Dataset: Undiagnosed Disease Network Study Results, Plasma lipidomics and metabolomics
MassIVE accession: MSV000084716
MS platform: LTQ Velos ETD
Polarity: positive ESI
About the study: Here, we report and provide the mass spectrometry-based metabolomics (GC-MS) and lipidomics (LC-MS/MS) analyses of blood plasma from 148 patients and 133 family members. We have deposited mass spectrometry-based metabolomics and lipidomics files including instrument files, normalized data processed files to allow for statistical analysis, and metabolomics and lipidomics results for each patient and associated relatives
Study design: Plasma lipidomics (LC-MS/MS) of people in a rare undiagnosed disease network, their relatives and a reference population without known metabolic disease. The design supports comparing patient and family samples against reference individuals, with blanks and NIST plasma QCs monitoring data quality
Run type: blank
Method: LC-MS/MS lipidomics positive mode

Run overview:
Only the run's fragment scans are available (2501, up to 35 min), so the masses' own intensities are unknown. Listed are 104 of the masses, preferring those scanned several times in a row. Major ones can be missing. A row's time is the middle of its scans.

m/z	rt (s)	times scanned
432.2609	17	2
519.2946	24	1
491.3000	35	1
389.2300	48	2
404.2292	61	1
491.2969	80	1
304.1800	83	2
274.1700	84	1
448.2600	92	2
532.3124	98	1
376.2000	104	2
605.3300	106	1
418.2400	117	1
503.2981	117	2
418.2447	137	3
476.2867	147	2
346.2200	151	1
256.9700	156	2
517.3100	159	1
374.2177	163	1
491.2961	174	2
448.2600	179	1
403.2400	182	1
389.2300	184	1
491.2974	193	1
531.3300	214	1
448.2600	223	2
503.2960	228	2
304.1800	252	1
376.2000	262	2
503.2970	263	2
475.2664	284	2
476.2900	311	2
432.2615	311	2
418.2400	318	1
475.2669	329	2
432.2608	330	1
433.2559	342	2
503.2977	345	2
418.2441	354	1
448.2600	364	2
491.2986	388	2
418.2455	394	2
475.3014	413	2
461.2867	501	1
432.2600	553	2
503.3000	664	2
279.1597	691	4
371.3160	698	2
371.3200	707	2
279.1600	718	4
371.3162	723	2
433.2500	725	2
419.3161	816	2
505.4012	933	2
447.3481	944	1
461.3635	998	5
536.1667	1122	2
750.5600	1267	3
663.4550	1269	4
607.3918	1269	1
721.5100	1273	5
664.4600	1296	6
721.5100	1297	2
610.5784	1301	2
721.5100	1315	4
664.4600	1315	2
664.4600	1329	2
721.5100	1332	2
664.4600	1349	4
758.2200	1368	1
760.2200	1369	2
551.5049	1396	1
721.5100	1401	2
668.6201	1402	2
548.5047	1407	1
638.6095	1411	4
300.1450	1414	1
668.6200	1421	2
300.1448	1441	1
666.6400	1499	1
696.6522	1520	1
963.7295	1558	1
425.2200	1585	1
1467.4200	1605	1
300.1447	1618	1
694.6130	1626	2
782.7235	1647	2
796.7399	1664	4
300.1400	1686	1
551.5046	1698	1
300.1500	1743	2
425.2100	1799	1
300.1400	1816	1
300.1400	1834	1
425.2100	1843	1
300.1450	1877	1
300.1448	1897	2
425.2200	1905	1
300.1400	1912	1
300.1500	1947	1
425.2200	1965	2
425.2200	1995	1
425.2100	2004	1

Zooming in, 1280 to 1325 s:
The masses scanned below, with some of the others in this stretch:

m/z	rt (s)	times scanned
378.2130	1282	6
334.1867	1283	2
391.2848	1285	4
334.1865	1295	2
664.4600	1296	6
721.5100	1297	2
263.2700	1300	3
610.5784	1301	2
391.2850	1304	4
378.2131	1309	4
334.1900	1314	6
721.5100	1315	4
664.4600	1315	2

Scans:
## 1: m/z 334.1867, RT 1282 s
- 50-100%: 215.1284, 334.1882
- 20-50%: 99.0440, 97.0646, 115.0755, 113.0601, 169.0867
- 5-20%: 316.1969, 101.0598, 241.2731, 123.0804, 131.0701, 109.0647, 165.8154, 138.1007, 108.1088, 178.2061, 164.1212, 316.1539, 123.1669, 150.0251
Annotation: Best ion formula, uncertain: C15H28NO7+. This spectrum alone may not be enough to confirm it. Estimated probability 0.80.
Peak assignments: 97.0646 C6H9O+; 99.0440 C5H7O2+; 101.0598 C5H9O2+; 109.0647 C7H9O+; 113.0601 C6H9O2+; 115.0755 C6H11O2+; 123.0804 C8H11O+; 131.0701 C6H11O3+; 169.0867 C9H13O3+ (C6H15NO4 lost); 215.1284 C11H19O4+ (C4H9NO3 lost); 334.1882 C15H28NO7+ (precursor)

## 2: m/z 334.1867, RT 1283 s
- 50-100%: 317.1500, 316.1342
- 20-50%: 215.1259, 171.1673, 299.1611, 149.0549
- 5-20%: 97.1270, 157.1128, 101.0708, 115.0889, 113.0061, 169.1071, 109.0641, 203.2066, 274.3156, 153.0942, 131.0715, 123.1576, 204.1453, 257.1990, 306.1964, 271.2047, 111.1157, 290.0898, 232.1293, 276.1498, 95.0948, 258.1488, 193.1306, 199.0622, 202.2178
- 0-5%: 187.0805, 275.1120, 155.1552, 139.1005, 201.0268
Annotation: Best ion formula, uncertain: C15H28NO7+. This scan alone may not settle the call.

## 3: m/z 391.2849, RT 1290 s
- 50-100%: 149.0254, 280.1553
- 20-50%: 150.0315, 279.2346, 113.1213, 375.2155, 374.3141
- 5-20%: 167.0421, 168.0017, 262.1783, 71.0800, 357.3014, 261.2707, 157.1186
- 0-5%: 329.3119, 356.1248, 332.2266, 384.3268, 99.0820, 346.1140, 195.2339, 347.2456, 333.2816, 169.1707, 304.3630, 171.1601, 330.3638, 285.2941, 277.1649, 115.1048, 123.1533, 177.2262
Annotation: Best ion formula, uncertain: C24H39O4+. Much of the strong signal is not assigned to this ion.

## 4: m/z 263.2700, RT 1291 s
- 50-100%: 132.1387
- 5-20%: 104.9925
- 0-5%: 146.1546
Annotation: Best ion formula, uncertain: C14H35N2O2+. Estimated probability 0.74.
Peak assignments: 132.1387 C7H18NO+ (C7H17NO lost)

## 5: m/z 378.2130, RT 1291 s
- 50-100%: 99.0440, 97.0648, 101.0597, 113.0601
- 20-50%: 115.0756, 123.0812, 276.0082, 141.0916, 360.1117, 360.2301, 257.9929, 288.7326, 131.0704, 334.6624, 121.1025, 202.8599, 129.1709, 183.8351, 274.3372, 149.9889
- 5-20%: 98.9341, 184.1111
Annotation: Best ion formula, uncertain: C17H32NO8+. Estimated probability 0.64.
Peak assignments: 97.0648 C6H9O+; 99.0440 C5H7O2+; 101.0597 C5H9O2+; 113.0601 C6H9O2+; 115.0756 C6H11O2+; 123.0812 C8H11O+; 131.0704 C6H11O3+; 141.0916 C8H13O2+

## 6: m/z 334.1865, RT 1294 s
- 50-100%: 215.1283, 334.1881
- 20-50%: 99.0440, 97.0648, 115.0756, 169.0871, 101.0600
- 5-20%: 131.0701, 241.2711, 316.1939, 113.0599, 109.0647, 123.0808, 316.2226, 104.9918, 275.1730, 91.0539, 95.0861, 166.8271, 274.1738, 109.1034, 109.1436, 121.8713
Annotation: Best ion formula, uncertain: C15H28NO7+. This scan alone may not settle the call. Estimated probability 0.79.
Peak assignments: 91.0539 C7H7+; 95.0861 C7H11+; 97.0648 C6H9O+; 99.0440 C5H7O2+; 101.0600 C5H9O2+; 109.0647 C7H9O+; 113.0599 C6H9O2+; 115.0756 C6H11O2+; 123.0808 C8H11O+; 131.0701 C6H11O3+; 169.0871 C9H13O3+ (C6H15NO4 lost); 215.1283 C11H19O4+ (C4H9NO3 lost); 334.1881 C15H28NO7+ (precursor)

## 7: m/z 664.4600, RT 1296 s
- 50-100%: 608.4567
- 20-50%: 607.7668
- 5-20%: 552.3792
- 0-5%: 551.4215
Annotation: Best ion formula, uncertain: C42H64O4P+. What was isolated is the M+1 isotope of that ion.

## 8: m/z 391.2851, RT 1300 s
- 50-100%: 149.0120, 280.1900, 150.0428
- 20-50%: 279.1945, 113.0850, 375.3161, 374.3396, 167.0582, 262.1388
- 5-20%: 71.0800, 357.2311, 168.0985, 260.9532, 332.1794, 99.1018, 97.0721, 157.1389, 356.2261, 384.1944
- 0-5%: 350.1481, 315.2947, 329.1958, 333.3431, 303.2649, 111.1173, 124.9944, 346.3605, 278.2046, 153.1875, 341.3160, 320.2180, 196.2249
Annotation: Composition C24H39O4+; not identified further. This scan alone may not settle the call. Much of the strong signal is not assigned to this ion.

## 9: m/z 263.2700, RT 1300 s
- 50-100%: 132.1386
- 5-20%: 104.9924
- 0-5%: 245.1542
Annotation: Best ion formula, uncertain: C14H35N2O2+. Estimated probability 0.74.
Peak assignments: 132.1386 C7H18NO+ (C7H17NO lost)

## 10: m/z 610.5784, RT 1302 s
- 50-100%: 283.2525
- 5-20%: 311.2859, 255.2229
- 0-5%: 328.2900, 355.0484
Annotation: Best ion formula, uncertain: C38H76NO4+. This scan alone may not settle the call.

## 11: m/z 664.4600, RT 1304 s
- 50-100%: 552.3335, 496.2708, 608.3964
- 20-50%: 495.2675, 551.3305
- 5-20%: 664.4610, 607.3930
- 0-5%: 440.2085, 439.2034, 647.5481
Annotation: Best ion formula, uncertain: C42H64O4P+. What was isolated is the M+1 isotope of that ion.

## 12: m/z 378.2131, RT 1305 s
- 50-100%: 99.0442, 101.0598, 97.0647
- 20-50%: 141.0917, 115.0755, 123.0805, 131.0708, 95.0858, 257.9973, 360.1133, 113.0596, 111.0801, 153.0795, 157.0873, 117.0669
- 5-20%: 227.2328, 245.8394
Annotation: Best ion formula, uncertain: C17H32NO8+. This spectrum alone may not be enough to confirm it. Estimated probability 0.71.
Peak assignments: 95.0858 C7H11+; 97.0647 C6H9O+; 99.0442 C5H7O2+; 101.0598 C5H9O2+; 111.0801 C7H11O+; 113.0596 C6H9O2+; 115.0755 C6H11O2+; 123.0805 C8H11O+; 131.0708 C6H11O3+; 141.0917 C8H13O2+; 153.0795 C8H11NO2+•

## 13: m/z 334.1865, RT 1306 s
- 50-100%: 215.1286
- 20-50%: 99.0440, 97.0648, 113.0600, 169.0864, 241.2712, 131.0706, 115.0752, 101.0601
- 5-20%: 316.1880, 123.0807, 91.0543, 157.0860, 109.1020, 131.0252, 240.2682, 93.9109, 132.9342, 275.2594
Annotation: Best ion formula, uncertain: C15H28NO7+. This scan alone may not settle the call. Estimated probability 0.75.
Peak assignments: 91.0543 C7H7+; 97.0648 C6H9O+; 99.0440 C5H7O2+; 101.0601 C5H9O2+; 109.1020 C8H13+; 113.0600 C6H9O2+; 115.0752 C6H11O2+; 123.0807 C8H11O+; 131.0706 C6H11O3+; 157.0860 C8H13O3+ (C7H15NO4 lost); 169.0864 C9H13O3+ (C6H15NO4 lost); 215.1286 C11H19O4+ (C4H9NO3 lost)

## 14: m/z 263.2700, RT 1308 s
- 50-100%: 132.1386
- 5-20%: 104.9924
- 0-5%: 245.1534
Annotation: Best ion formula, uncertain: C14H35N2O2+. Estimated probability 0.74.
Peak assignments: 132.1386 C7H18NO+ (C7H17NO lost)

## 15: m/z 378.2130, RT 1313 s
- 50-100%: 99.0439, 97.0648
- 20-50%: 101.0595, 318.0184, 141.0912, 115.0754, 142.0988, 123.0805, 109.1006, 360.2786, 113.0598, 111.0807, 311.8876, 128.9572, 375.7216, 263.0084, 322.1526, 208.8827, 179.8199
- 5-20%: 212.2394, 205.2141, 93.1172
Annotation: Best ion formula, uncertain: C17H32NO8+. This spectrum alone may not be enough to confirm it. Estimated probability 0.61.
Peak assignments: 97.0648 C6H9O+; 99.0439 C5H7O2+; 101.0595 C5H9O2+; 109.1006 C8H13+; 111.0807 C7H11O+; 113.0598 C6H9O2+; 115.0754 C6H11O2+; 123.0805 C8H11O+; 141.0912 C8H13O2+

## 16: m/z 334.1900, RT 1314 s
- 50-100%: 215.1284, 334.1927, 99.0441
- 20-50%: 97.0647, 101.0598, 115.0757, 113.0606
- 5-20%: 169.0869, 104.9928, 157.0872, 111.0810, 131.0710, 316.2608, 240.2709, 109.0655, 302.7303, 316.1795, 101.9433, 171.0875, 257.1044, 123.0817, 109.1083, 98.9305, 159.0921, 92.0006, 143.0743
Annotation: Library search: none. No confident formula. Mass differences fit H2O to 316.1795. Low-mass fragments fit 171.0875 C6H11N4O2+, 169.0869 C9H13O3+, 159.0921 C10H11N2+, 131.0710 C6H11O3+, 115.0757 C6H11O2+, 113.0606 C6H9O2+, 111.0810 C7H11O+, 109.0655 C7H9O+, 101.0598 C5H9O2+, 99.0441 C5H7O2+.

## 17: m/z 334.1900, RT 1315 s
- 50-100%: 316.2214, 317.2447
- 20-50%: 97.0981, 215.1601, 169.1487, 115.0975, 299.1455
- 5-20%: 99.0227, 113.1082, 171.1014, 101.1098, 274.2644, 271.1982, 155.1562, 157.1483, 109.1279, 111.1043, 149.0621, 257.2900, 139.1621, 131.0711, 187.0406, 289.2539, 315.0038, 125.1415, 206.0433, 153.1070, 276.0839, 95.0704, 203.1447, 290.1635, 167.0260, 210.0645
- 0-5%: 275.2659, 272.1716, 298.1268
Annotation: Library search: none. No confident formula. Low-mass fragments fit 131.0711 C6H11O3+, 115.0975 C4H11N4+, 113.1082 C6H13N2+.

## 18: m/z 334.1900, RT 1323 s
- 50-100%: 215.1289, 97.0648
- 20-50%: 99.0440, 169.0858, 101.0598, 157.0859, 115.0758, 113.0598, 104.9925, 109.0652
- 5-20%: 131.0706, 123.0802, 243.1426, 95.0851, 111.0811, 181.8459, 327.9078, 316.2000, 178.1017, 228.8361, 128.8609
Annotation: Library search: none. No confident formula. Low-mass fragments fit 131.0706 C6H11O3+, 115.0758 C6H11O2+, 113.0598 C6H9O2+, 111.0811 C7H11O+, 109.0652 C7H9O+, 101.0598 C5H9O2+, 95.0851 C7H11+.

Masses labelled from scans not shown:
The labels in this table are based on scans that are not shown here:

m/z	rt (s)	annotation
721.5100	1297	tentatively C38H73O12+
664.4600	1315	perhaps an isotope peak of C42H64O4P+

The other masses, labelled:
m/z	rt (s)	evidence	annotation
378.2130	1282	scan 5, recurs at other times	tentatively C17H32NO8+ (perhaps background, or a peak's tail)
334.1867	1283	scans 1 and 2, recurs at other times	tentatively C15H28NO7+ (perhaps background, or a peak's tail)
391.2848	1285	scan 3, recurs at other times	tentatively C24H39O4+ (the spectrum may be mixed) (perhaps background, or a peak's tail)
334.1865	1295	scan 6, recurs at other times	tentatively C15H28NO7+ (perhaps background, or a peak's tail)
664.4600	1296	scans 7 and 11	perhaps an isotope peak of C42H64O4P+
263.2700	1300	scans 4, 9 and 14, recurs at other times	tentatively C14H35N2O2+ (perhaps background, or a peak's tail)
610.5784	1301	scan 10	tentatively C38H76NO4+
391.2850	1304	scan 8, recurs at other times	probably C24H39O4+ (the spectrum may be mixed) (perhaps background, or a peak's tail)
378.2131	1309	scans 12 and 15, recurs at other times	tentatively C17H32NO8+ (perhaps background, or a peak's tail)
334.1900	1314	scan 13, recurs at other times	tentatively C15H28NO7+ (perhaps background, or a peak's tail)
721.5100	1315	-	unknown